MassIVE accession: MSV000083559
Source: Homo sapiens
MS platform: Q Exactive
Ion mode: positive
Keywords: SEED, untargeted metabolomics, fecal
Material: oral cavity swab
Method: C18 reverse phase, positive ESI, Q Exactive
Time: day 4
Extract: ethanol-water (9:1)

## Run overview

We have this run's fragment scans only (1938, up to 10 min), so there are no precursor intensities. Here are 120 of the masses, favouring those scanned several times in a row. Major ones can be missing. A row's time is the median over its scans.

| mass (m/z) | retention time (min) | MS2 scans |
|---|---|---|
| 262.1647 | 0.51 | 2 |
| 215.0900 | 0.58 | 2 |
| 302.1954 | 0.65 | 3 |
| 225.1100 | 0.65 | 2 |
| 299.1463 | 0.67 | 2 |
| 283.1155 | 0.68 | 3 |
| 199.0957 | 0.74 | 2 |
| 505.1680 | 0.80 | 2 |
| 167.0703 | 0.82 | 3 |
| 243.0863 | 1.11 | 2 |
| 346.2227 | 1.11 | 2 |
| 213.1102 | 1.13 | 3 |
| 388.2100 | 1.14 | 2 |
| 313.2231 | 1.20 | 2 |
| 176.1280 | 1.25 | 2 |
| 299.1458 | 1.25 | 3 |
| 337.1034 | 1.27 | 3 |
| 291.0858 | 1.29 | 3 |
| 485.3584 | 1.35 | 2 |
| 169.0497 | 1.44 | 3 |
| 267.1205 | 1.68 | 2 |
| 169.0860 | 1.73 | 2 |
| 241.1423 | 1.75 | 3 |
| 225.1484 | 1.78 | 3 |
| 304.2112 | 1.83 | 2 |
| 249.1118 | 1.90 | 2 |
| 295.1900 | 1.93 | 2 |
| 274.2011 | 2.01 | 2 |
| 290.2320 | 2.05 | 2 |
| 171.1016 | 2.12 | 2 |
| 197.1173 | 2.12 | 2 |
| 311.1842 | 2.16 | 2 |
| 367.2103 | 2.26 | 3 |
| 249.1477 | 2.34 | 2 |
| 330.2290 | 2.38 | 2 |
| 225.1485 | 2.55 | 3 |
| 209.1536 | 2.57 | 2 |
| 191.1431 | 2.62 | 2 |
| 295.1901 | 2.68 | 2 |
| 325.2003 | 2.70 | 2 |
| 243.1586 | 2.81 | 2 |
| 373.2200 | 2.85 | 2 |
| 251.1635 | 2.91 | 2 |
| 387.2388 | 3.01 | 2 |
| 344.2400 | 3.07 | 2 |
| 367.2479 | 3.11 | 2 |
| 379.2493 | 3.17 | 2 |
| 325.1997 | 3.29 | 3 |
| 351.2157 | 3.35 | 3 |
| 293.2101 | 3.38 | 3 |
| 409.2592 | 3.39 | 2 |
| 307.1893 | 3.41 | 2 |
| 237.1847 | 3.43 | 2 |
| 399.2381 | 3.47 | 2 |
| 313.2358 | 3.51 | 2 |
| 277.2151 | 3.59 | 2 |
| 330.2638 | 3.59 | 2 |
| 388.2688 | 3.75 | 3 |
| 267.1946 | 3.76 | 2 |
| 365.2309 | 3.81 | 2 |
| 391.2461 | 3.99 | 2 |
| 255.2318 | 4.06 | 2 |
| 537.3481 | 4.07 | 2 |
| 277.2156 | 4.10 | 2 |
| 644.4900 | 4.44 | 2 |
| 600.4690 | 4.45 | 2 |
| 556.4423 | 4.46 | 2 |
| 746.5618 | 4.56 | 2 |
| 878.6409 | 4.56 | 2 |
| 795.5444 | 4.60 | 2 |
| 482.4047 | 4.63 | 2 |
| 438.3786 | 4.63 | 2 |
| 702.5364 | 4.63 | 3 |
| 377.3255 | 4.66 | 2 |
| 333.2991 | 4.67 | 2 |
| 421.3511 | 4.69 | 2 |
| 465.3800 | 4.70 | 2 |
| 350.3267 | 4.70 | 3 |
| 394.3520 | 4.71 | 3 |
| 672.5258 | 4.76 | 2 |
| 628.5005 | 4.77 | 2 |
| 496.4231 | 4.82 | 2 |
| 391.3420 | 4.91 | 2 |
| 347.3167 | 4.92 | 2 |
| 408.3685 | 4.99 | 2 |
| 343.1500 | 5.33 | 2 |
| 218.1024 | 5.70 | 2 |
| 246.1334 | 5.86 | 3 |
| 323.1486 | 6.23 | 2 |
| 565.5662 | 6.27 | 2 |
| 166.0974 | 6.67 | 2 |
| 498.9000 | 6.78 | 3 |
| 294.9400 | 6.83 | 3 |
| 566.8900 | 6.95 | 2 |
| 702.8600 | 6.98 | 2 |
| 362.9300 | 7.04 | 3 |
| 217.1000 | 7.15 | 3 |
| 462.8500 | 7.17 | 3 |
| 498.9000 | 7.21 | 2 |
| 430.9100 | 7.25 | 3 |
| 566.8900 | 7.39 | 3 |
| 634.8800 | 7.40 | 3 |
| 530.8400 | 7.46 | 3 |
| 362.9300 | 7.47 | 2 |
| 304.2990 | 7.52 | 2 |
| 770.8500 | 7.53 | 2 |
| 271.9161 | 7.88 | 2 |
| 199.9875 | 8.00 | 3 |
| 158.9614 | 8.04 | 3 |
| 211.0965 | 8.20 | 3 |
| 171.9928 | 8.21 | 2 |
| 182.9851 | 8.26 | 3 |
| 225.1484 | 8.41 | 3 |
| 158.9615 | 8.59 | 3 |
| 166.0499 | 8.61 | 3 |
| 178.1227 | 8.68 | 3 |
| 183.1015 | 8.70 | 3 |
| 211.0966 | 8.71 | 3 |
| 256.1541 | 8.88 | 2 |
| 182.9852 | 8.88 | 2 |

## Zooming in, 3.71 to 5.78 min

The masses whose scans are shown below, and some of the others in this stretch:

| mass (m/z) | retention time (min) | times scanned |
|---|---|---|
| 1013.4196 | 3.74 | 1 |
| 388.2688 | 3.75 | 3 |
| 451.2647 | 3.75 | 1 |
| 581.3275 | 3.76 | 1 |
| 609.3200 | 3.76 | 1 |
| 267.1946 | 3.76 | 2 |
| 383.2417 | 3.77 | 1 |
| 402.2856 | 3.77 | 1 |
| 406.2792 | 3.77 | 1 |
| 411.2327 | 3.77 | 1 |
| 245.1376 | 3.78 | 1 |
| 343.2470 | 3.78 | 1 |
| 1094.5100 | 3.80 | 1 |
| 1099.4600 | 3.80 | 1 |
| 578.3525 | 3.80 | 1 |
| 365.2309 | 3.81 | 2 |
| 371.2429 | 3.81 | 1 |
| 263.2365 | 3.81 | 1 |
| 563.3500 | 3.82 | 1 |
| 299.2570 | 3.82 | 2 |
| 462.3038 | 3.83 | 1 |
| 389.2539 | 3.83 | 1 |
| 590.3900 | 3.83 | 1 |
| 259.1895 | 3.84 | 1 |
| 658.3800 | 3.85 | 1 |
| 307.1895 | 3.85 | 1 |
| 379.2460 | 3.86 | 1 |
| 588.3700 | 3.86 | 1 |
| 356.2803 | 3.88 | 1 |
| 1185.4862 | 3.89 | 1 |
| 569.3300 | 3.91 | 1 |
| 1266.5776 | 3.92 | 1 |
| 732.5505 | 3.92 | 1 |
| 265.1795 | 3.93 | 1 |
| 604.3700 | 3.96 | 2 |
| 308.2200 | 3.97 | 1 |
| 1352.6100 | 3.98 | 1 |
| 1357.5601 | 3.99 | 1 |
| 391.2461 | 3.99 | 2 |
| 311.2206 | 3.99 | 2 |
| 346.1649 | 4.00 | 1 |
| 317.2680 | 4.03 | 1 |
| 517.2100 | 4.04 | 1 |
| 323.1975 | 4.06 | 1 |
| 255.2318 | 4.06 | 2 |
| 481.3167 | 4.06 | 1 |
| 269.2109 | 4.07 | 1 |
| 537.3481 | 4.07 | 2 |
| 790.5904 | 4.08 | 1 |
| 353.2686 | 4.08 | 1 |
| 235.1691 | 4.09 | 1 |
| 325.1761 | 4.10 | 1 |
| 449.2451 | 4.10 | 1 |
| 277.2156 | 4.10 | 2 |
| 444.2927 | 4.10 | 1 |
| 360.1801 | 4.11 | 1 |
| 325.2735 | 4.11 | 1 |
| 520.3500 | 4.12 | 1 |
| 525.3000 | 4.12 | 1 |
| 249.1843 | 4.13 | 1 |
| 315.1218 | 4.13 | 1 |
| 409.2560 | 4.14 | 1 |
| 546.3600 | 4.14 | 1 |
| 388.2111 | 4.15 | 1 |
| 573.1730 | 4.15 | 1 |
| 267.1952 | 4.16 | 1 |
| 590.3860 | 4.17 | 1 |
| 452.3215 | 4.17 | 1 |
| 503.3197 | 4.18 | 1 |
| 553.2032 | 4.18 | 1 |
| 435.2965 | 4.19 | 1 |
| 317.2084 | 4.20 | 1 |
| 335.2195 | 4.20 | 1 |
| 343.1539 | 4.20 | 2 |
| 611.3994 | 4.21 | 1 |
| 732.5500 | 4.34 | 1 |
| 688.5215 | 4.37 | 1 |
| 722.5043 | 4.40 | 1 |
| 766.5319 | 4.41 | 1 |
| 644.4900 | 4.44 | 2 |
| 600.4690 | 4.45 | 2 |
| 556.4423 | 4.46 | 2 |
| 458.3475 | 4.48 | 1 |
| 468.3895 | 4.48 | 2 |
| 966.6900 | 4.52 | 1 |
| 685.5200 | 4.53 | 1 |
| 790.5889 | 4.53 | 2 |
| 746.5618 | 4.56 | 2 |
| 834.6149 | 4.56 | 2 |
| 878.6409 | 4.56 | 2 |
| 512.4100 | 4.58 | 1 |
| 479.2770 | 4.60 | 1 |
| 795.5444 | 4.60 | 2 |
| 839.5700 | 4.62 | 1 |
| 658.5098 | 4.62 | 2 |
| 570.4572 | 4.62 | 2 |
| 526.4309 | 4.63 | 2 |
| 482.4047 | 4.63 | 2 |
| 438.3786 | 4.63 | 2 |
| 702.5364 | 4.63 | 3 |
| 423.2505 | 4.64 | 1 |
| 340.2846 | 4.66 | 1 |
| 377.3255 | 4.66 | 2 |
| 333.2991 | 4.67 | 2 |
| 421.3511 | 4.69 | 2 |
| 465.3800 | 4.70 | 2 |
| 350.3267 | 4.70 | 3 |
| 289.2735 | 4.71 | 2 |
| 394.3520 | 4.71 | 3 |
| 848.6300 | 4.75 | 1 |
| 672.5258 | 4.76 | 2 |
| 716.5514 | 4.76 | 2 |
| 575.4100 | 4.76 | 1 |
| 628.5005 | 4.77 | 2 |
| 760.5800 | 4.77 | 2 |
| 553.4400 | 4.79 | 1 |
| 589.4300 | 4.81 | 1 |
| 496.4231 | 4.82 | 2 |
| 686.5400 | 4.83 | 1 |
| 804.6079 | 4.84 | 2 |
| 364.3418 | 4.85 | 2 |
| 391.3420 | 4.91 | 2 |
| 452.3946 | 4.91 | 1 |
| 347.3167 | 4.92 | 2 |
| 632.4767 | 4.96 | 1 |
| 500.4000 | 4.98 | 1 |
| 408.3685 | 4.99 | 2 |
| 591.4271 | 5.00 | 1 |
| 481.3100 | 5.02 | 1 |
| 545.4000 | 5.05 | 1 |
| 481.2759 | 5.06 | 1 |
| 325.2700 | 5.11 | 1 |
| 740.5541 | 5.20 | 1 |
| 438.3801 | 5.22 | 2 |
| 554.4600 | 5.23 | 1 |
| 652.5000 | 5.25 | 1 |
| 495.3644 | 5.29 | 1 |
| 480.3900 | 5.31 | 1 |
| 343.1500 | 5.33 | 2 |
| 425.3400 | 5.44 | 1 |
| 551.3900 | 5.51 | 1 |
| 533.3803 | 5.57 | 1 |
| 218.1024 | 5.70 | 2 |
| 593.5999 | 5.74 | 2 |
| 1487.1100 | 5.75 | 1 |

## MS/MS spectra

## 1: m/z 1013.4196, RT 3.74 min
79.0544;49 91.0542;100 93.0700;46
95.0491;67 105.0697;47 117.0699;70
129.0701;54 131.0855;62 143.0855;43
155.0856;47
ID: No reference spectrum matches. Formula: undetermined. Small ions: 155.0856 C12H11+, 143.0855 C11H11+, 131.0855 C10H11+, 129.0701 C10H9+, 117.0699 C9H9+, 105.0697 C8H9+, 93.0700 C7H9+, 91.0542 C7H7+, 79.0544 C6H7+.

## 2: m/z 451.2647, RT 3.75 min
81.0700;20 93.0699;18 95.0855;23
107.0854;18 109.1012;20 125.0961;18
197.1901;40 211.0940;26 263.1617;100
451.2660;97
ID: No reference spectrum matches. Ranked ion formulas (unconfirmed): C20H39N2O9+ 0.15. Small ions: 109.1012 C8H13+, 107.0854 C8H11+, 95.0855 C7H11+, 93.0699 C7H9+, 81.0700 C6H9+.

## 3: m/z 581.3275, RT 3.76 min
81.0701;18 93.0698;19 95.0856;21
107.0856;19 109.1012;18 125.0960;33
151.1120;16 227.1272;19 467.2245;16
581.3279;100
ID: Best ion formula, uncertain: C29H50NaO10+. Another ion of the same compound would help confirm this. Estimated probability 0.62.
Fragment ions:
- 81.0701 C6H9+
- 93.0698 C7H9+
- 95.0856 C7H11+
- 107.0856 C8H11+
- 109.1012 C8H13+
- 151.1120 C10H15O+
- 227.1272 C12H19O4+
- 467.2245 C22H36NaO9+ loss of C7H14O
- 581.3279 C29H50NaO10+ (precursor)

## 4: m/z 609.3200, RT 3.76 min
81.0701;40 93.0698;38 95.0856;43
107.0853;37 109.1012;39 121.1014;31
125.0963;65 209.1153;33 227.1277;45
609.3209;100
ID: Ion C30H50NaO11+, likely [M+Na]+ of C30H50O11; structure open. Another ion of the same compound would help confirm this. Estimated probability 0.87.
Fragment ions:
- 81.0701 C6H9+
- 93.0698 C7H9+
- 95.0856 C7H11+
- 107.0853 C8H11+
- 109.1012 C8H13+
- 209.1153 C10H18NaO3+
- 227.1277 C12H19O4+
- 609.3209 C30H50NaO11+ (precursor)

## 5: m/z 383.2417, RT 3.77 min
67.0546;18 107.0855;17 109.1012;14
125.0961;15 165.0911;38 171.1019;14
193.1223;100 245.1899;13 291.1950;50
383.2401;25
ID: Ion C21H35O6+, likely [M+H]+ of C21H34O6; structure open. A better scan would help confirm this. Estimated probability 0.72.
Fragment ions:
- 67.0546 C5H7+
- 107.0855 C8H11+
- 109.1012 C8H13+
- 165.0911 C10H13O2+
- 171.1019 C9H15O3+
- 193.1223 C12H17O2+ loss of C9H18O4
- 245.1899 C17H25O+ loss of C4H10O5
- 291.1950 C18H27O3+ loss of C3H8O3
- 383.2401 C21H35O6+ (precursor)

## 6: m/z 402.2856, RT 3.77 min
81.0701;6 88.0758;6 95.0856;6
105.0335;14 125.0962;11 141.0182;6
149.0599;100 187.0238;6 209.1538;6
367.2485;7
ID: Ion C21H40NO6+, likely [M+NH4]+ of C21H36O6; structure open. Estimated probability 0.81.
Fragment ions:
- 81.0701 C6H9+
- 95.0856 C7H11+
- 105.0335 C7H5O+
- 141.0182 C6H5O4+
- 149.0599 C9H9O2+
- 187.0238 C7H7O6+
- 209.1538 C13H21O2+ loss of C8H19NO4
- 367.2485 C21H35O5+ loss of H2O + NH3

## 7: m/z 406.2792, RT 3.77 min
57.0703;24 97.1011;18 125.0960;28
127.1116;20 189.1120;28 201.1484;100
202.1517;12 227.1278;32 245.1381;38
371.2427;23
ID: Best ion formula, uncertain: C20H40NO7+.
Fragment ions:
- 57.0703 C4H9+
- 97.1011 C7H13+
- 127.1116 C8H15O+
- 189.1120 C9H17O4+
- 201.1484 C11H21O3+
- 245.1381 C12H21O5+ loss of C8H19NO2
- 371.2427 C20H35O6+ loss of H2O + NH3

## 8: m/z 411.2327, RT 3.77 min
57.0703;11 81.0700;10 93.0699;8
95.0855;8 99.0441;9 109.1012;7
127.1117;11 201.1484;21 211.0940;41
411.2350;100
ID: Best ion formula, uncertain: C20H36NaO7+.
Fragment ions:
- 57.0703 C4H9+
- 81.0700 C6H9+
- 93.0699 C7H9+
- 95.0855 C7H11+
- 99.0441 C5H7O2+
- 109.1012 C8H13+
- 127.1117 C8H15O+
- 201.1484 C11H21O3+
- 211.0940 C9H16NaO4+
- 411.2350 C20H36NaO7+ (precursor)

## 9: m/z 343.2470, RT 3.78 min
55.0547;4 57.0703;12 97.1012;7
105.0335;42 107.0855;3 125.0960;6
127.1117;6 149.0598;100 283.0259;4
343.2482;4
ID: Ion formula C19H35O5+; adduct and structure open. A better scan would help confirm this. Estimated probability 0.93.
Fragment ions:
- 55.0547 C4H7+
- 57.0703 C4H9+
- 97.1012 C7H13+
- 105.0335 C7H5O+
- 127.1117 C8H15O+
- 149.0598 C9H9O2+
- 343.2482 C19H35O5+ (precursor)

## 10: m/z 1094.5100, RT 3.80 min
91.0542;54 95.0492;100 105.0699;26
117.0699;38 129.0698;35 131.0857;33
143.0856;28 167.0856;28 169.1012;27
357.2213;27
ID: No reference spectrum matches. Formula: undetermined. Small ions: 169.1012 C13H13+, 143.0856 C11H11+, 131.0857 C10H11+, 129.0698 C10H9+, 117.0699 C9H9+, 105.0699 C8H9+, 91.0542 C7H7+.

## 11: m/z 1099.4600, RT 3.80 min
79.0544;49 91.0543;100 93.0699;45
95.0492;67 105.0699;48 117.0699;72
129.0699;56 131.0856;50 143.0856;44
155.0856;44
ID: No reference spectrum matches. Formula: undetermined. Small ions: 155.0856 C12H11+, 143.0856 C11H11+, 131.0856 C10H11+, 129.0699 C10H9+, 117.0699 C9H9+, 105.0699 C8H9+, 93.0699 C7H9+, 91.0543 C7H7+, 79.0544 C6H7+.

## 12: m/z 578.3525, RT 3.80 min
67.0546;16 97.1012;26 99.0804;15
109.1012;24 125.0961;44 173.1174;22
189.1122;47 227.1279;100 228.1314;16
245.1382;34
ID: Best ion formula, uncertain: C28H52NO11+. Estimated probability 0.57.
Fragment ions:
- 67.0546 C5H7+
- 97.1012 C7H13+
- 99.0804 C6H11O+
- 109.1012 C8H13+
- 173.1174 C9H17O3+
- 189.1122 C9H17O4+
- 227.1279 C12H19O4+
- 245.1382 C12H21O5+

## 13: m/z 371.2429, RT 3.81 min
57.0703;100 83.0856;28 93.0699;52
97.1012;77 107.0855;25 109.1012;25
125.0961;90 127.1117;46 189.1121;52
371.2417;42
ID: Best ion formula, uncertain: C20H35O6+. Estimated probability 0.88.
Fragment ions:
- 57.0703 C4H9+
- 83.0856 C6H11+
- 93.0699 C7H9+
- 97.1012 C7H13+
- 107.0855 C8H11+
- 109.1012 C8H13+
- 127.1117 C8H15O+
- 189.1121 C9H17O4+ loss of C11H18O2
- 371.2417 C20H35O6+ (precursor)

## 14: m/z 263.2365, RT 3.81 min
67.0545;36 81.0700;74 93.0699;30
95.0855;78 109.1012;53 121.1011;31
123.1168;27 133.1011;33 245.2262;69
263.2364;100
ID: Ion formula C18H31O+; adduct and structure open. Estimated probability 1.00. Class: Fatty Acyls.
Fragment ions:
- 67.0545 C5H7+ loss of C13H24O
- 81.0700 C6H9+ loss of C12H22O
- 93.0699 C7H9+ loss of C11H22O
- 95.0855 C7H11+ loss of C11H20O
- 109.1012 C8H13+ loss of C10H18O
- 123.1168 C9H15+ loss of C9H16O
- 133.1011 C10H13+ loss of C8H18O
- 245.2262 C18H29+ loss of H2O
- 263.2364 C18H31O+ (precursor)

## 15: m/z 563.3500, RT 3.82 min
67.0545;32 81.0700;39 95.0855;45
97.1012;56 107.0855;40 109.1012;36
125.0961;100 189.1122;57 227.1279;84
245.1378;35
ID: Best ion formula, uncertain: C30H52NaO8+. A better scan would help confirm this. Estimated probability 0.72.
Fragment ions:
- 67.0545 C5H7+
- 81.0700 C6H9+
- 95.0855 C7H11+
- 97.1012 C7H13+
- 107.0855 C8H11+
- 109.1012 C8H13+
- 189.1122 C9H17O4+
- 227.1279 C12H19O4+

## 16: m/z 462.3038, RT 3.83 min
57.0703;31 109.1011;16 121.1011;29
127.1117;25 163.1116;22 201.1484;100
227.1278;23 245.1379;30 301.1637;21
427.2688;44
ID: Ion C23H44NO8+, likely [M+NH4]+ of C23H40O8; structure open. Estimated probability 0.82.
Fragment ions:
- 57.0703 C4H9+
- 109.1011 C8H13+
- 127.1117 C8H15O+
- 163.1116 C11H15O+
- 201.1484 C11H21O3+
- 227.1278 C12H19O4+
- 245.1379 C12H21O5+
- 301.1637 C15H25O6+ loss of C8H19NO2
- 427.2688 C23H39O7+ loss of H2O + NH3

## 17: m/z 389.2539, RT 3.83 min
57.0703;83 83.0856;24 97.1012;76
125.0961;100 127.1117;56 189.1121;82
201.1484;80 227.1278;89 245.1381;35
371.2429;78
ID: Best ion formula, uncertain: C20H37O7+.
Fragment ions:
- 57.0703 C4H9+
- 83.0856 C6H11+
- 97.1012 C7H13+
- 127.1117 C8H15O+
- 189.1121 C9H17O4+
- 201.1484 C11H21O3+ loss of C9H16O4
- 227.1278 C12H19O4+ loss of C8H18O3
- 245.1381 C12H21O5+ loss of C8H16O2
- 371.2429 C20H35O6+ loss of H2O

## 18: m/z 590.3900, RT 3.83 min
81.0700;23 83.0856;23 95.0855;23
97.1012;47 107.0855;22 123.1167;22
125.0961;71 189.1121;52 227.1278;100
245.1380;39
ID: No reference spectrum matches. Ranked ion formulas (unconfirmed): C30H56NO10+ 0.34. Small ions: 123.1167 C9H15+, 107.0855 C8H11+, 97.1012 C7H13+, 95.0855 C7H11+, 83.0856 C6H11+, 81.0700 C6H9+.

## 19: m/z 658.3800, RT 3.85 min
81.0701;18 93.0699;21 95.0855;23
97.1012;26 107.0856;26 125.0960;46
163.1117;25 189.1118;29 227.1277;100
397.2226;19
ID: Ion C33H56NO12+, likely [M+NH4]+ of C33H52O12; structure open. Estimated probability 0.79.
Fragment ions:
- 81.0701 C6H9+
- 93.0699 C7H9+
- 95.0855 C7H11+
- 97.1012 C7H13+
- 107.0856 C8H11+
- 163.1117 C11H15O+
- 189.1118 C9H17O4+
- 227.1277 C12H19O4+
- 397.2226 C21H33O7+

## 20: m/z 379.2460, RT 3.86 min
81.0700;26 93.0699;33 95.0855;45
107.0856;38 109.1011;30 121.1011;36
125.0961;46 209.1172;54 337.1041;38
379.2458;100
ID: Ion C22H35O5+, likely [M+H]+ of C22H34O5; structure open. A better scan would help confirm this. Estimated probability 0.70.
Fragment ions:
- 81.0700 C6H9+
- 93.0699 C7H9+
- 95.0855 C7H11+
- 107.0856 C8H11+
- 109.1011 C8H13+
- 209.1172 C12H17O3+ loss of C10H18O2
- 379.2458 C22H35O5+ (precursor)

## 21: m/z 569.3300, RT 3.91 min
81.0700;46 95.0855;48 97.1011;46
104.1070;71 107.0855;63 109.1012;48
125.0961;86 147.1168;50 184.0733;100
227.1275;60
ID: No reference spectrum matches. Formula: undetermined. Small ions: 147.1168 C11H15+, 109.1012 C8H13+, 107.0855 C8H11+, 104.1070 C5H14NO+, 97.1011 C7H13+, 95.0855 C7H11+, 81.0700 C6H9+.

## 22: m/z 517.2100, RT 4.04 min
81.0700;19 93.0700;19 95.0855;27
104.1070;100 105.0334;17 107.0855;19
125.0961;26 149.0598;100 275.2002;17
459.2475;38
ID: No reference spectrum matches. Formula: undetermined. Small ions: 107.0855 C8H11+, 104.1070 C5H14NO+, 95.0855 C7H11+, 93.0700 C7H9+, 81.0700 C6H9+.

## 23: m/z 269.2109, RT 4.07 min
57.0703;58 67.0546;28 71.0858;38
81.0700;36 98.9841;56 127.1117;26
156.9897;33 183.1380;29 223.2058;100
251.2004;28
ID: Ion C16H29O3+, likely [M+H]+ of C16H28O3; structure open. Estimated probability 0.81.
Fragment ions:
- 57.0703 C4H9+
- 67.0546 C5H7+
- 71.0858 C5H11+ loss of C11H18O3
- 81.0700 C6H9+ loss of C10H20O3
- 127.1117 C8H15O+ loss of C8H14O2
- 183.1380 C11H19O2+ loss of C5H10O
- 223.2058 C15H27O+ loss of CH2O2
- 251.2004 C16H27O2+ loss of H2O

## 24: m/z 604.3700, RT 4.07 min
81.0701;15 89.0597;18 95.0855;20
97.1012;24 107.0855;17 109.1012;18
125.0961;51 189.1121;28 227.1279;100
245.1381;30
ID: Best ion formula, uncertain: C30H54NO11+.
Fragment ions:
- 81.0701 C6H9+
- 89.0597 C4H9O2+
- 95.0855 C7H11+
- 97.1012 C7H13+
- 107.0855 C8H11+
- 109.1012 C8H13+
- 189.1121 C9H17O4+
- 227.1279 C12H19O4+
- 245.1381 C12H21O5+

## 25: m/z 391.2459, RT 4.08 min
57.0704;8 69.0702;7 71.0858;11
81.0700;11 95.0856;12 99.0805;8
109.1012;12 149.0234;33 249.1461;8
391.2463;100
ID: Ion C21H36NaO5+, likely [M+Na]+ of C21H36O5; structure open. Estimated probability 0.79.
Fragment ions:
- 57.0704 C4H9+
- 69.0702 C5H9+
- 71.0858 C5H11+
- 81.0700 C6H9+
- 95.0856 C7H11+
- 99.0805 C6H11O+
- 109.1012 C8H13+
- 149.0234 C8H5O3+
- 249.1461 C13H22NaO3+ loss of C8H14O2
- 391.2463 C21H36NaO5+ (precursor)

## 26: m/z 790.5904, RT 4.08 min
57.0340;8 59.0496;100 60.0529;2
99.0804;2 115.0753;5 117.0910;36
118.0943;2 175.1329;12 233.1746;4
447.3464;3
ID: [M+NH4]+ of C39H80O14, probably CC(O)COC(C)COC(C)COC(C)COC(C)COC(C)COC(C)COC(C)COC(C)COC(C)COC(C)COC(C)COC(C)CO. Estimated probability 0.77. Class: Organooxygen compounds.
Chance of each structure for C39H80O14 [M+NH4]+:
- CC(O)COC(C)COC(C)COC(C)COC(C)COC(C)COC(C)COC(C)COC(C)COC(C)COC(C)COC(C)COC(C)CO: 77%
- none of these: 23%
Fragment ions:
- 57.0340 C3H5O+
- 59.0496 C3H7O+
- 115.0753 C6H11O2+
- 117.0910 C6H13O2+
- 175.1329 C9H19O3+

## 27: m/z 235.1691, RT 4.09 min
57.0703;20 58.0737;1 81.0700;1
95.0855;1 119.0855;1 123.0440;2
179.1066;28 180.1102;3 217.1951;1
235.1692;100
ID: [M+H]+ of C15H22O2, probably 3,5-Ditert-butyl-4-hydroxybenzaldehyde, CC(C)(C)c1cc(C=O)cc(C(C)(C)C)c1O. Estimated probability 0.87.
Chance of each structure for C15H22O2 [M+H]+:
- 3,5-Ditert-butyl-4-hydroxybenzaldehyde, CC(C)(C)c1cc(C=O)cc(C(C)(C)C)c1O: 87%
- 3,5-Di-tert-butylsalicylaldehyde, CC(C)(C)c1cc(C=O)c(O)c(C(C)(C)C)c1: 6%
- none of these: 7%
Fragment ions:
- 57.0703 C4H9+ (piece *C(C)(C)C)
- 123.0440 C7H7O2+ loss of C8H16
- 179.1066 C11H15O2+ (piece *c1cc(C=O)cc(C(C)(C)C)c1O)
- 235.1692 C15H23O2+ (precursor)

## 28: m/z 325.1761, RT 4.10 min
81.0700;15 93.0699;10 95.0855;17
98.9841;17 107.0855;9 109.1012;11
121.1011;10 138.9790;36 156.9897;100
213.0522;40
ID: Likely metal adduct ion. Estimated probability 0.69.

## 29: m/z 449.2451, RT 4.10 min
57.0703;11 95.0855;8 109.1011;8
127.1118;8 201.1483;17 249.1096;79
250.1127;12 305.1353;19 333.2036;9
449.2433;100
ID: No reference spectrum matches. Formula: undetermined. Small ions: 109.1011 C8H13+, 95.0855 C7H11+, 57.0703 C4H9+.

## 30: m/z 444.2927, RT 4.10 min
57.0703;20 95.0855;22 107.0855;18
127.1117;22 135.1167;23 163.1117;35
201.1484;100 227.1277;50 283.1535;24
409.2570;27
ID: Ion C23H42NO7+, likely [M+NH4]+ of C23H38O7; structure open. A better scan would help confirm this. Estimated probability 0.85.
Fragment ions:
- 57.0703 C4H9+
- 95.0855 C7H11+
- 107.0855 C8H11+
- 127.1117 C8H15O+
- 135.1167 C10H15+
- 163.1117 C11H15O+
- 201.1484 C11H21O3+
- 227.1277 C12H19O4+
- 283.1535 C15H23O5+ loss of C8H19NO2
- 409.2570 C23H37O6+ loss of H2O + NH3

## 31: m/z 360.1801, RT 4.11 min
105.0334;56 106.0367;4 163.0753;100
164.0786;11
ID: [M+NH4]+ of C20H22O5; best candidate, uncertain: Di(propylene glycol) dibenzoate, CC(COCC(C)OC(=O)c1ccccc1)OC(=O)c1ccccc1. Estimated probability 0.63. Class: Benzene and substituted derivatives.
Chance of each structure for C20H22O5 [M+NH4]+:
- Di(propylene glycol) dibenzoate, CC(COCC(C)OC(=O)c1ccccc1)OC(=O)c1ccccc1: 63%
- 2-(2-benzoyloxypropoxy)propyl benzoate, CC(COC(=O)c1ccccc1)OCC(C)OC(=O)c1ccccc1: 14%
- 2-(1-benzoyloxypropan-2-yloxy)propyl benzoate, CC(COC(=O)c1ccccc1)OC(C)COC(=O)c1ccccc1: 6%
- 3-(3-benzoyloxypropoxy)propyl benzoate, O=C(OCCCOCCCOC(=O)c1ccccc1)c1ccccc1: 4%
- none of these: 13%
Fragment ions:
- 105.0334 C7H5O+
- 163.0753 C10H11O2+ loss of C10H15NO3

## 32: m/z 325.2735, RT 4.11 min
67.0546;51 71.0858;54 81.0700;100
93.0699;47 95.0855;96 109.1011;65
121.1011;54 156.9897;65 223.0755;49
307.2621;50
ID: Ion C20H37O3+, likely [M+H]+ of C20H36O3; structure open. Estimated probability 0.80.
Fragment ions:
- 67.0546 C5H7+
- 71.0858 C5H11+
- 81.0700 C6H9+
- 93.0699 C7H9+
- 95.0855 C7H11+
- 109.1011 C8H13+
- 307.2621 C20H35O2+ loss of H2O

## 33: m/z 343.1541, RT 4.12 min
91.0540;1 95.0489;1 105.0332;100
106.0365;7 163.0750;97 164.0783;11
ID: [M+H]+ of C20H22O5; best candidate, uncertain: Di(propylene glycol) dibenzoate, CC(COCC(C)OC(=O)c1ccccc1)OC(=O)c1ccccc1. Estimated probability 0.61. Class: Benzene and substituted derivatives.
Chance of each structure for C20H22O5 [M+H]+:
- Di(propylene glycol) dibenzoate, CC(COCC(C)OC(=O)c1ccccc1)OC(=O)c1ccccc1: 61%
- 2-(2-benzoyloxypropoxy)propyl benzoate, CC(COC(=O)c1ccccc1)OCC(C)OC(=O)c1ccccc1: 11%
- 3-(3-benzoyloxypropoxy)propyl benzoate, O=C(OCCCOCCCOC(=O)c1ccccc1)c1ccccc1: 10%
- 2-(1-benzoyloxypropan-2-yloxy)propyl benzoate, CC(COC(=O)c1ccccc1)OC(C)COC(=O)c1ccccc1: 9%
- none of these: 9%
Fragment ions:
- 105.0332 C7H5O+
- 163.0750 C10H11O2+ loss of C10H12O3

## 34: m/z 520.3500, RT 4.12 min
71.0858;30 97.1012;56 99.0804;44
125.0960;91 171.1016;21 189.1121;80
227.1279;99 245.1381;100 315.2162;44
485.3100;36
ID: Ion C26H50NO9+, likely [M+NH4]+ of C26H46O9; structure open. Estimated probability 0.78.
Fragment ions:
- 71.0858 C5H11+
- 97.1012 C7H13+
- 99.0804 C6H11O+
- 171.1016 C9H15O3+
- 189.1121 C9H17O4+
- 227.1279 C12H19O4+
- 245.1381 C12H21O5+
- 315.2162 C17H31O5+
- 485.3100 C26H45O8+ loss of H2O + NH3

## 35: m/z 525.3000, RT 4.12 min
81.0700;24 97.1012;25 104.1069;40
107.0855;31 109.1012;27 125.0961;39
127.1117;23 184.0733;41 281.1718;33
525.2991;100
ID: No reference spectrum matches. Ranked ion formulas (unconfirmed): C27H45N2O6S+ 0.12. Small ions: 109.1012 C8H13+, 107.0855 C8H11+, 104.1069 C5H14NO+, 97.1012 C7H13+, 81.0700 C6H9+.

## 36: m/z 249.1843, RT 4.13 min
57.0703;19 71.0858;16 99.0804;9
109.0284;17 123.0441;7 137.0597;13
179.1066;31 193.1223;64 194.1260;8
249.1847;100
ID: Ion C16H25O2+, likely [M+H]+ of C16H24O2; structure open. Estimated probability 0.83.
Fragment ions:
- 57.0703 C4H9+ loss of C12H16O2
- 71.0858 C5H11+ loss of C11H14O2
- 99.0804 C6H11O+ loss of C10H14O
- 109.0284 C6H5O2+ loss of C10H20
- 123.0441 C7H7O2+ loss of C9H18
- 137.0597 C8H9O2+ loss of C8H16
- 179.1066 C11H15O2+ loss of C5H10
- 193.1223 C12H17O2+ loss of C4H8
- 249.1847 C16H25O2+ (precursor)

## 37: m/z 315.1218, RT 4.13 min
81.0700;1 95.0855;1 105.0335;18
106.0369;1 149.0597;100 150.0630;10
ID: [M+H]+ of C18H18O5, probably Diethylene glycol dibenzoate, O=C(OCCOCCOC(=O)c1ccccc1)c1ccccc1. Estimated probability 0.84.
Chance of each structure for C18H18O5 [M+H]+:
- Diethylene glycol dibenzoate, O=C(OCCOCCOC(=O)c1ccccc1)c1ccccc1: 84%
- none of these: 16%
Fragment ions:
- 105.0335 C7H5O+ benzoyl
- 149.0597 C9H9O2+ (piece *CCOC(=O)c1ccccc1)

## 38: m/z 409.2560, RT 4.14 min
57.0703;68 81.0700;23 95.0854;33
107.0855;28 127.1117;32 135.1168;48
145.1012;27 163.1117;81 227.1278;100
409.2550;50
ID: Elutes with scan 30, and the two masses fit one molecule, C23H38O7, as [M+NH4]+ there and [M+H-H2O]+ here. Without that clue: Best ion formula, uncertain: C21H38NaO6+. Another ion of the same compound would help confirm this. Estimated probability 0.78.
Fragment ions:
- 57.0703 C4H9+
- 81.0700 C6H9+
- 95.0854 C7H11+
- 107.0855 C8H11+
- 127.1117 C8H15O+
- 135.1168 C10H15+
- 145.1012 C11H13+
- 163.1117 C11H15O+
- 227.1278 C12H19O4+ loss of C9H19NaO2
- 409.2550 C21H38NaO6+ (precursor)

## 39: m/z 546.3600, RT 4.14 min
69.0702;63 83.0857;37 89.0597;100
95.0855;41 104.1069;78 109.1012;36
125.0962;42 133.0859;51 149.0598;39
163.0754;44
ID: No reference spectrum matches. Formula: undetermined. Small ions: 109.1012 C8H13+, 104.1069 C5H14NO+, 95.0855 C7H11+, 89.0597 C4H9O2+, 83.0857 C6H11+, 69.0702 C5H9+.

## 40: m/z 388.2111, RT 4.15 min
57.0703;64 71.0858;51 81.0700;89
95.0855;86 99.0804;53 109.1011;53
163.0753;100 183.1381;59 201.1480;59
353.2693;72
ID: Ion formula C22H30NO5+; adduct and structure open. A better scan would help confirm this. Estimated probability 0.95.
Fragment ions:
- 57.0703 C4H9+
- 71.0858 C5H11+
- 81.0700 C6H9+
- 95.0855 C7H11+
- 99.0804 C6H11O+
- 109.1011 C8H13+
- 163.0753 C10H11O2+
- 183.1381 C11H19O2+
- 201.1480 C11H21O3+ loss of C11H9NO2

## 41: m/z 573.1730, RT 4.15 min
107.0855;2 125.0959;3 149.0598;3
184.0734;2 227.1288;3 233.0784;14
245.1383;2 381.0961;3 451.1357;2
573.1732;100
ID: Ion C30H30NaO10+, likely [M+Na]+ of C30H30O10; structure open. Estimated probability 0.78.
Chance of each structure for C30H30O10 [M+Na]+:
- O=C(OCCOCCOC(=O)c1ccccc1C(=O)OCCOCCOC(=O)c1ccccc1)c1ccccc1 (in silico): 22%
- none of these: 78%
Fragment ions:
- 107.0855 C8H11+
- 149.0598 C9H9O2+
- 227.1288 C12H19O4+
- 233.0784 C11H14NaO4+
- 245.1383 C12H21O5+
- 573.1732 C30H30NaO10+ (precursor)

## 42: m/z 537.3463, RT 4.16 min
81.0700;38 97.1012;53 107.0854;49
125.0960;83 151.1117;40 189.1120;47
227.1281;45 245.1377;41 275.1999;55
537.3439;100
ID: Best ion formula, uncertain: C30H49O8+. A better scan would help confirm this. Estimated probability 0.83.
Fragment ions:
- 81.0700 C6H9+
- 97.1012 C7H13+
- 107.0854 C8H11+
- 151.1117 C10H15O+
- 189.1120 C9H17O4+
- 227.1281 C12H19O4+
- 245.1377 C12H21O5+
- 275.1999 C18H27O2+
- 537.3439 C30H49O8+ (precursor)

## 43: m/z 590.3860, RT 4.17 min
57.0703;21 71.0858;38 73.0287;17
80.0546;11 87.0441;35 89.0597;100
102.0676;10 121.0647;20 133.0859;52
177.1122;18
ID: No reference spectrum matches. Ranked ion formulas (unconfirmed): C30H56NO10+ 0.10. Small ions: 89.0597 C4H9O2+, 87.0441 C4H7O2+, 73.0287 C3H5O2+, 71.0858 C5H11+, 57.0703 C4H9+.

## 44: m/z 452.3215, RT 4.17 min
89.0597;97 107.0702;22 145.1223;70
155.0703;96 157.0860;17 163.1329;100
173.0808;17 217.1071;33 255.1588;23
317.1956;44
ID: [M+NH4]+ of C22H42O8, probably Bis[2-(2-butoxyethoxy)ethyl] hexandioate, CCCCOCCOCCOC(=O)CCCCC(=O)OCCOCCOCCCC. Estimated probability 0.71.
Chance of each structure for C22H42O8 [M+NH4]+:
- Bis[2-(2-butoxyethoxy)ethyl] hexandioate, CCCCOCCOCCOC(=O)CCCCC(=O)OCCOCCOCCCC: 71%
- bis[2-(2-butoxyethoxy)ethyl] 2-propylpropanedioate, CCCCOCCOCCOC(=O)C(CCC)C(=O)OCCOCCOCCCC: 3%
- none of these: 26%
Fragment ions:
- 89.0597 C4H9O2+
- 107.0702 C4H11O3+
- 145.1223 C8H17O2+ (piece *CCOCCOCCCC)
- 155.0703 C8H11O3+
- 157.0860 C8H13O3+
- 163.1329 C8H19O3+ (piece *OCCOCCOCCCC)
- 173.0808 C8H13O4+
- 217.1071 C10H17O5+

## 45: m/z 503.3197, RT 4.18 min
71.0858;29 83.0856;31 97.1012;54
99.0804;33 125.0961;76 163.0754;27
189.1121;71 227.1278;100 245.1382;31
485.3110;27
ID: Appears at about the same time as scan 34, and together they fit one molecule, C26H46O9, as [M+NH4]+ there and [M+H]+ here. That would make the ion C26H47O9+.
Fragment ions:
- 71.0858 C5H11+
- 83.0856 C6H11+
- 97.1012 C7H13+
- 99.0804 C6H11O+
- 163.0754 C10H11O2+
- 189.1121 C9H17O4+
- 227.1278 C12H19O4+
- 245.1382 C12H21O5+
- 485.3110 C26H45O8+ loss of H2O

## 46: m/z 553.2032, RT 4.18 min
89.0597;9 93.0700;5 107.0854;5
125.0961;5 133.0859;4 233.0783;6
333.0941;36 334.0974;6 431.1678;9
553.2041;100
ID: Best ion formula, uncertain: C28H34NaO10+. A better scan would help confirm this. Estimated probability 0.71.
Fragment ions:
- 89.0597 C4H9O2+
- 93.0700 C7H9+
- 107.0854 C8H11+
- 133.0859 C6H13O3+
- 233.0783 C11H14NaO4+
- 333.0941 C15H18NaO7+
- 553.2041 C28H34NaO10+ (precursor)

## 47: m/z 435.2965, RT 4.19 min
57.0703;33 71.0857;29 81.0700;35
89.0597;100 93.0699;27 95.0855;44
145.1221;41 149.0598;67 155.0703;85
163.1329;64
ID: Likely Bis[2-(2-butoxyethoxy)ethyl] hexandioate, CCCCOCCOCCOC(=O)CCCCC(=O)OCCOCCOCCCC or a close isomer (C22H42O8, [M+H]+). Estimated probability 0.77.
Chance of each structure for C22H42O8 [M+H]+:
- Bis[2-(2-butoxyethoxy)ethyl] hexandioate, CCCCOCCOCCOC(=O)CCCCC(=O)OCCOCCOCCCC: 41%
- bis[2-[2-(2-methylpropoxy)ethoxy]ethyl] hexanedioate, CC(C)COCCOCCOC(=O)CCCCC(=O)OCCOCCOCC(C)C: 3%
- none of these: 56%
Fragment ions:
- 57.0703 C4H9+
- 71.0857 C5H11+
- 81.0700 C6H9+
- 89.0597 C4H9O2+
- 93.0699 C7H9+
- 95.0855 C7H11+
- 145.1221 C8H17O2+
- 149.0598 C9H9O2+
- 155.0703 C8H11O3+
- 163.1329 C8H19O3+

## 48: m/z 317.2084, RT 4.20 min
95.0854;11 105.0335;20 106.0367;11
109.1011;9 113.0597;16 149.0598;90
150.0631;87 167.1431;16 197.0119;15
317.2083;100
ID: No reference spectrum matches. Formula: undetermined. Small ions: 109.1011 C8H13+, 95.0854 C7H11+.

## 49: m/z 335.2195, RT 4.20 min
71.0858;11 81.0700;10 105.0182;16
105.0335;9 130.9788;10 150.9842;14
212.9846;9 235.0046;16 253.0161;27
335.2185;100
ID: Ion C18H32NaO4+, likely [M+Na]+ of C18H32O4; structure open. Estimated probability 0.93.
Fragment ions:
- 71.0858 C5H11+
- 81.0700 C6H9+
- 105.0182 C3H5O4+
- 105.0335 C7H5O+
- 335.2185 C18H32NaO4+ (precursor)

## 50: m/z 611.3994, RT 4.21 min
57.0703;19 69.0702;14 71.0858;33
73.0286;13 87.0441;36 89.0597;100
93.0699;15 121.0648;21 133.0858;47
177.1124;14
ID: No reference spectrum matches. Ranked ion formulas (unconfirmed): C30H59O12+ 0.13. Small ions: 93.0699 C7H9+, 89.0597 C4H9O2+, 87.0441 C4H7O2+, 73.0286 C3H5O2+, 71.0858 C5H11+, 69.0702 C5H9+, 57.0703 C4H9+.

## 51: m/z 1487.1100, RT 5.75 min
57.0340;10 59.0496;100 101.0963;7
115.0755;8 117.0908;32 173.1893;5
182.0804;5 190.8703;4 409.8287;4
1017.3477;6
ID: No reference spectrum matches. Formula: undetermined. Small ions: 59.0496 C3H7O+, 57.0340 C3H5O+.

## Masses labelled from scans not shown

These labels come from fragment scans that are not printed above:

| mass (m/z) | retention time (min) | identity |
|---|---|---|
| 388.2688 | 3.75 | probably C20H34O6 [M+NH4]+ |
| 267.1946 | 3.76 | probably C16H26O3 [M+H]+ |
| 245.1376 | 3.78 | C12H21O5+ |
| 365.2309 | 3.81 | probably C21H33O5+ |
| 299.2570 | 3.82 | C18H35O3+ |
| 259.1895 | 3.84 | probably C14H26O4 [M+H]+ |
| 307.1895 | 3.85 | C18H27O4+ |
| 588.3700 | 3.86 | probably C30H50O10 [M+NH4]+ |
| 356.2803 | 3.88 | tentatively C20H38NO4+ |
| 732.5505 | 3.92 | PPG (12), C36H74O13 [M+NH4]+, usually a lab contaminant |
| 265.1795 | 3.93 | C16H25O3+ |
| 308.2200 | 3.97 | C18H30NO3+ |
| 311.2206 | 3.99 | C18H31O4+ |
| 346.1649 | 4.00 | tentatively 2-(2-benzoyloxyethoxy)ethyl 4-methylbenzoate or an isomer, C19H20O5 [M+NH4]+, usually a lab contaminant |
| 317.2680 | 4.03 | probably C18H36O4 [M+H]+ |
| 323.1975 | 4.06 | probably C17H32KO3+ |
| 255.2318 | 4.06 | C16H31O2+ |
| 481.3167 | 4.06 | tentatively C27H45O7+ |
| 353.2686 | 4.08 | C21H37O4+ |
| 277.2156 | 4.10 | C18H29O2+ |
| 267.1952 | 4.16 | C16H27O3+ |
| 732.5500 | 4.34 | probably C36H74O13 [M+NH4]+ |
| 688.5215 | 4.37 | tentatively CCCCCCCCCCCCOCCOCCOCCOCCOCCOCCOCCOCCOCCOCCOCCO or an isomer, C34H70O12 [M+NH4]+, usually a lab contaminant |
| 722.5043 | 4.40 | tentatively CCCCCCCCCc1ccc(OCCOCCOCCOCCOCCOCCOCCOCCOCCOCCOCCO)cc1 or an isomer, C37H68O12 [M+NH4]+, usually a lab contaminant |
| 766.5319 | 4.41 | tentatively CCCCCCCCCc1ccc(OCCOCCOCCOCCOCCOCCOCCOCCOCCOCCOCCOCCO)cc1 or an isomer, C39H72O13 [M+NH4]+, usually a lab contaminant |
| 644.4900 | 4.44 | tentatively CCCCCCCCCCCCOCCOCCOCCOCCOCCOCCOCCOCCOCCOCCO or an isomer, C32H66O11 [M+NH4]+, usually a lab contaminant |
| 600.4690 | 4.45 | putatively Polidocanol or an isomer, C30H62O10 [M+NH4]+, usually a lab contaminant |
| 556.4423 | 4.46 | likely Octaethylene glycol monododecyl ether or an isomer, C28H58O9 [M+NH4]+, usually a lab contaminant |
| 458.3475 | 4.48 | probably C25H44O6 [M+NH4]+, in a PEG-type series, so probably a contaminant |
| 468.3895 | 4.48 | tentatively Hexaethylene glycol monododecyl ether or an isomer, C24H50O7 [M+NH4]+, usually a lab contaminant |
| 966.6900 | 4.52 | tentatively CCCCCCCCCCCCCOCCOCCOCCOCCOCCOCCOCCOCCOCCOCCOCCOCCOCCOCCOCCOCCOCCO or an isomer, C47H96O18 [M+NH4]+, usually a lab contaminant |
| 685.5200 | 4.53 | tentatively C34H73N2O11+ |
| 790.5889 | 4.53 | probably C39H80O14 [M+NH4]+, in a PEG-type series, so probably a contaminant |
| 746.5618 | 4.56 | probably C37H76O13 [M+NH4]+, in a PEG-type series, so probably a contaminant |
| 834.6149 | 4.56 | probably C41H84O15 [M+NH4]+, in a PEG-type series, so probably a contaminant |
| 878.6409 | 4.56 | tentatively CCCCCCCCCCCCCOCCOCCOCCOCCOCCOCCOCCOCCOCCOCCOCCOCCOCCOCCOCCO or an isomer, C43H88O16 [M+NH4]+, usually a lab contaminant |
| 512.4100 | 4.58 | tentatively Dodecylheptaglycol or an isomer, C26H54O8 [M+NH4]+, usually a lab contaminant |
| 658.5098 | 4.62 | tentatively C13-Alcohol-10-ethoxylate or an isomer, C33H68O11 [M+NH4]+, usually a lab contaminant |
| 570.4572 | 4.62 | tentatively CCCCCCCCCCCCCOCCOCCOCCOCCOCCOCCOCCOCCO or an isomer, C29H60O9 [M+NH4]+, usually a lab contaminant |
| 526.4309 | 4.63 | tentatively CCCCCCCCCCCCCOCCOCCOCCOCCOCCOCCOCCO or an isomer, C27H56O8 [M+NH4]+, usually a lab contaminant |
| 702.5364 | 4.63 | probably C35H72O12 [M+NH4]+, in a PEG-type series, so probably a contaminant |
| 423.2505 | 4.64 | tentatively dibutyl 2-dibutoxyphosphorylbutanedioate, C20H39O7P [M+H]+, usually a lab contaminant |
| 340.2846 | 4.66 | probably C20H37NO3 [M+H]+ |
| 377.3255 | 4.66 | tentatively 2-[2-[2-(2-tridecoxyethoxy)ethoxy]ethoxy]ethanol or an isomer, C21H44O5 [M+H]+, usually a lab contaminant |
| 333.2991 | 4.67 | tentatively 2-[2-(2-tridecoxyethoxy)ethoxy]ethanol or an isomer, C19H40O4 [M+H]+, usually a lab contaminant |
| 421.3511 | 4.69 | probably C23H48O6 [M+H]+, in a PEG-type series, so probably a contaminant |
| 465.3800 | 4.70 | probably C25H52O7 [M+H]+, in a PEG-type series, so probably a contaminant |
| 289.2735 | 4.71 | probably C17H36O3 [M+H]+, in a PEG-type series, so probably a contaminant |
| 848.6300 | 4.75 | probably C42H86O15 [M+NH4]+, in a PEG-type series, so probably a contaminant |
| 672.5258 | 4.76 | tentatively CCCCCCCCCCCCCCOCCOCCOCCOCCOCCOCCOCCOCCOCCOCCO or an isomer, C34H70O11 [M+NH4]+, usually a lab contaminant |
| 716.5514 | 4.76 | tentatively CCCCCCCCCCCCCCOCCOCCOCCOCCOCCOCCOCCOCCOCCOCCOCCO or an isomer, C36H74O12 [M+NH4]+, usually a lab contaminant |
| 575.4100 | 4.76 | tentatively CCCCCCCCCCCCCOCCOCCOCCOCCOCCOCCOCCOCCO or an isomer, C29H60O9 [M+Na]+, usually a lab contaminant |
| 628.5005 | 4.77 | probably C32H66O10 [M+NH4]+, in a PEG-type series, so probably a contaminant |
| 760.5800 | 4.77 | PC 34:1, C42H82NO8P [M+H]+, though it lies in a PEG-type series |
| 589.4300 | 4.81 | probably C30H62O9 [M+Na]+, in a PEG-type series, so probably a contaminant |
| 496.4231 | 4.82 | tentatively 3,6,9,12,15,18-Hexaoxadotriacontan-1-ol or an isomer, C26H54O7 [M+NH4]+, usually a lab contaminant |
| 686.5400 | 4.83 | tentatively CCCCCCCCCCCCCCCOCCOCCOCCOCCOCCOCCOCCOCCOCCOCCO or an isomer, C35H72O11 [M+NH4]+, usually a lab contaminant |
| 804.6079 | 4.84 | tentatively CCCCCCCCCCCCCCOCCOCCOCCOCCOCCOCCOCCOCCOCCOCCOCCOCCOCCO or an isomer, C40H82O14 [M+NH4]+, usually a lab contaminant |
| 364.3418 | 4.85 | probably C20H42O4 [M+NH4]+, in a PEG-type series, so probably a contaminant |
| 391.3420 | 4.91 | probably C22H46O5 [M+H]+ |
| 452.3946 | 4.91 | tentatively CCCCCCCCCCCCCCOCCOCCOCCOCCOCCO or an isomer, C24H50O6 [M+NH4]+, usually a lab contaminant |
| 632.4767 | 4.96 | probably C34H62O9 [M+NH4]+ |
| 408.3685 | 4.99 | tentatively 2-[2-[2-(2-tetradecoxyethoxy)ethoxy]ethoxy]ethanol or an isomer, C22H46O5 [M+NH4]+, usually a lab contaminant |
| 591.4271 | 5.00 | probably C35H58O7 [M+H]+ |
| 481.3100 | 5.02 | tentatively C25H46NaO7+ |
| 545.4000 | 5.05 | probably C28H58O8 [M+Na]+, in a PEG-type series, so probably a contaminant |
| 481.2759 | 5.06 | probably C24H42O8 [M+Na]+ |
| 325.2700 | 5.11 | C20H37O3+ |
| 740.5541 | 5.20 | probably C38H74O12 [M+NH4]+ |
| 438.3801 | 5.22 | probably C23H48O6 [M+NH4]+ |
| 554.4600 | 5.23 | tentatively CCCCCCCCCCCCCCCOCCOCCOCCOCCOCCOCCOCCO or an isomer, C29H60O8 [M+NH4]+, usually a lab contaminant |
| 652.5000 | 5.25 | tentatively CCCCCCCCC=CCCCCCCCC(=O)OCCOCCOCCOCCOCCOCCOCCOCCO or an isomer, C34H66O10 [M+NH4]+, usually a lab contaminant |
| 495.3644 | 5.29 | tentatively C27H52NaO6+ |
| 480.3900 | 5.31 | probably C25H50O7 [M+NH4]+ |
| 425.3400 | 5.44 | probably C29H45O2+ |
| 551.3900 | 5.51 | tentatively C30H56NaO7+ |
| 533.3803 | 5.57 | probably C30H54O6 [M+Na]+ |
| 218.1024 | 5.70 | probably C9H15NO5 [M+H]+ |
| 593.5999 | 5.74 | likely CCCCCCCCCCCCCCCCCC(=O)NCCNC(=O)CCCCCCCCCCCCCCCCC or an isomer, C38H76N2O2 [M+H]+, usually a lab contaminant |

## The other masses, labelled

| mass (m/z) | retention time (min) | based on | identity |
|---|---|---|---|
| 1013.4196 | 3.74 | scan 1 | unassigned |
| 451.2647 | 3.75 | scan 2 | unassigned |
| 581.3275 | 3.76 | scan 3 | tentatively C29H50NaO10+ |
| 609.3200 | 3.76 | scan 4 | probably C30H50O11 [M+Na]+ |
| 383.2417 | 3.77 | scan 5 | probably C21H34O6 [M+H]+ |
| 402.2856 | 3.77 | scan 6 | probably C21H36O6 [M+NH4]+ |
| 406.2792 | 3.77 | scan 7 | tentatively C20H40NO7+ |
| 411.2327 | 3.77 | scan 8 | tentatively C20H36NaO7+ |
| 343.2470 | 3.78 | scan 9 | probably C19H35O5+ |
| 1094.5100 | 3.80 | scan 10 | unassigned |
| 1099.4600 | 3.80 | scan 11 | unassigned |
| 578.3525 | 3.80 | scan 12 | tentatively C28H52NO11+ |
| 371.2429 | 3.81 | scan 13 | tentatively C20H35O6+ |
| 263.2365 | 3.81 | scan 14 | C18H31O+ |
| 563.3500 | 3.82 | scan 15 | tentatively C30H52NaO8+ |
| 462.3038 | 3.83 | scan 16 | probably C23H40O8 [M+NH4]+ |
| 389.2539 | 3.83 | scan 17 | tentatively C20H37O7+ |
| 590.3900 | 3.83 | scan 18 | unassigned |
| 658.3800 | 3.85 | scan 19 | probably C33H52O12 [M+NH4]+ |
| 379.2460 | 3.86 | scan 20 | probably C22H34O5 [M+H]+ |
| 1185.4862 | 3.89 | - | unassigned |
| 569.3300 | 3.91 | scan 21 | unassigned |
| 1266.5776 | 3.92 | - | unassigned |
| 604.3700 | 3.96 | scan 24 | tentatively C30H54NO11+ |
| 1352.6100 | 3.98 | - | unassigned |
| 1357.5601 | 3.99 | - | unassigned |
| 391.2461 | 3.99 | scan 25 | probably C21H36O5 [M+Na]+ |
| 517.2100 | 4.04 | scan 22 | unassigned |
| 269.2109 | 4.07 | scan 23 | probably C16H28O3 [M+H]+ |
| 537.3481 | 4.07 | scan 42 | tentatively C30H49O8+ |
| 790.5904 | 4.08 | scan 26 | likely CC(O)COC(C)COC(C)COC(C)COC(C)COC(C)COC(C)COC(C)COC(C)COC(C)COC(C)COC(C)COC(C)CO, C39H80O14 [M+NH4]+, usually a lab contaminant |
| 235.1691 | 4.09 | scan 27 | likely 3,5-Ditert-butyl-4-hydroxybenzaldehyde, C15H22O2 [M+H]+, usually a lab contaminant |
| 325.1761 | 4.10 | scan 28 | probably a metal adduct ion |
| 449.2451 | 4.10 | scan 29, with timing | probably [M+Na]+ of the molecule that gives 444.2927 (C23H38O7) |
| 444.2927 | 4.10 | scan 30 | probably C23H38O7 [M+NH4]+ |
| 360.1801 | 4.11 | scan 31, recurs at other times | tentatively Di(propylene glycol) dibenzoate, C20H22O5 [M+NH4]+, usually a lab contaminant (perhaps background, or a peak's tail) |
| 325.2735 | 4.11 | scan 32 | probably C20H36O3 [M+H]+ |
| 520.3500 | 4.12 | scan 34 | probably C26H46O9 [M+NH4]+ |
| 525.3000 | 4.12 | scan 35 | unassigned |
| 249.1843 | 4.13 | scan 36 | probably C16H24O2 [M+H]+ |
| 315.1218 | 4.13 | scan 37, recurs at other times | likely Diethylene glycol dibenzoate, C18H18O5 [M+H]+, usually a lab contaminant (perhaps background, or a peak's tail) |
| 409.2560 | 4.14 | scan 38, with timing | tentatively C21H38NaO6+, though it may just be [M+H-H2O]+ of the molecule that gives 444.2927 (C23H38O7) |
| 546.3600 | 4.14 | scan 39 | unassigned |
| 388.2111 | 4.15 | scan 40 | probably C22H30NO5+ |
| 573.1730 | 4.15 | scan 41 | probably C30H30O10 [M+Na]+ |
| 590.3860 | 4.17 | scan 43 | unassigned |
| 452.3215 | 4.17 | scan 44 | likely Bis[2-(2-butoxyethoxy)ethyl] hexandioate, C22H42O8 [M+NH4]+, usually a lab contaminant |
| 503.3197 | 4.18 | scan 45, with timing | probably [M+H]+ of the molecule that gives 520.3500 (C26H46O9) |
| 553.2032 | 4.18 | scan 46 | tentatively C28H34NaO10+ |
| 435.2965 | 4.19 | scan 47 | likely Bis[2-(2-butoxyethoxy)ethyl] hexandioate or an isomer, C22H42O8 [M+H]+, usually a lab contaminant |
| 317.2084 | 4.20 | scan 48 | unassigned |
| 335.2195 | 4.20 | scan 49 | probably C18H32O4 [M+Na]+ |
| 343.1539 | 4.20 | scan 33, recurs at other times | tentatively Di(propylene glycol) dibenzoate, C20H22O5 [M+H]+, usually a lab contaminant (perhaps background, or a peak's tail) |
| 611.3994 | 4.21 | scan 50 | unassigned |
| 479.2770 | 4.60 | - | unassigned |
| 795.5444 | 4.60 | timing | probably [M+Na]+ of the molecule that gives 790.5889 (C39H80O14), in a PEG-type series, so probably a contaminant |
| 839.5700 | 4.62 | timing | probably [M+Na]+ of the molecule that gives 834.6149 (C41H84O15), in a PEG-type series, so probably a contaminant |
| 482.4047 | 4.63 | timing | probably [M+NH4]+ of the molecule that gives 465.3800 (C25H52O7), in a PEG-type series, so probably a contaminant |
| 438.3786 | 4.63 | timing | probably [M+NH4]+ of the molecule that gives 421.3511 (C23H48O6), in a PEG-type series, so probably a contaminant |
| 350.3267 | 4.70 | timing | probably [M+NH4]+ of the molecule that gives 333.2991 (tentatively 2-[2-(2-tridecoxyethoxy)ethoxy]ethanol or an isomer), usually a lab contaminant |
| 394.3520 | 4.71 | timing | probably [M+NH4]+ of the molecule that gives 377.3255 (C21H44O5), usually a lab contaminant |
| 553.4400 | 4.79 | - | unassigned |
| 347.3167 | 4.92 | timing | probably [M+H]+ of the molecule that gives 364.3418 (C20H42O4), in a PEG-type series, so probably a contaminant |
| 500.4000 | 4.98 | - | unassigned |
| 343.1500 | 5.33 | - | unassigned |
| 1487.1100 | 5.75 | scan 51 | unassigned |

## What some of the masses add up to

- At 4.10 min, 2 masses probably come from one molecule, C23H38O7: 444.2927 [M+NH4]+ and 449.2451 [M+Na]+.
- At 4.12 min, 2 masses probably come from one molecule, C26H46O9: 520.3500 [M+NH4]+ and 503.3197 [M+H]+.
- At 4.53 min, 2 masses probably come from one molecule, C39H80O14, in a PEG-type series, so probably a contaminant: 790.5889 [M+NH4]+ and 795.5444 [M+Na]+.
- At 4.56 min, 2 masses probably come from one molecule, C41H84O15, in a PEG-type series, so probably a contaminant: 834.6149 [M+NH4]+ and 839.5700 [M+Na]+.
- At 4.66 min, 2 masses probably come from one molecule, tentatively 2-[2-[2-(2-tridecoxyethoxy)ethoxy]ethoxy]ethanol or an isomer (C21H44O5), usually a lab contaminant: 377.3255 [M+H]+ and 394.3520 [M+NH4]+.
- At 4.67 min, 2 masses probably come from one molecule, tentatively 2-[2-(2-tridecoxyethoxy)ethoxy]ethanol or an isomer (C19H40O4), usually a lab contaminant: 333.2991 [M+H]+ and 350.3267 [M+NH4]+.
- At 4.69 min, 2 masses probably come from one molecule, C23H48O6, in a PEG-type series, so probably a contaminant: 421.3511 [M+H]+ and 438.3786 [M+NH4]+.
- At 4.70 min, 2 masses probably come from one molecule, C25H52O7, in a PEG-type series, so probably a contaminant: 465.3800 [M+H]+ and 482.4047 [M+NH4]+.
- At 4.85 min, 2 masses probably come from one molecule, C20H42O4, in a PEG-type series, so probably a contaminant: 364.3418 [M+NH4]+ and 347.3167 [M+H]+.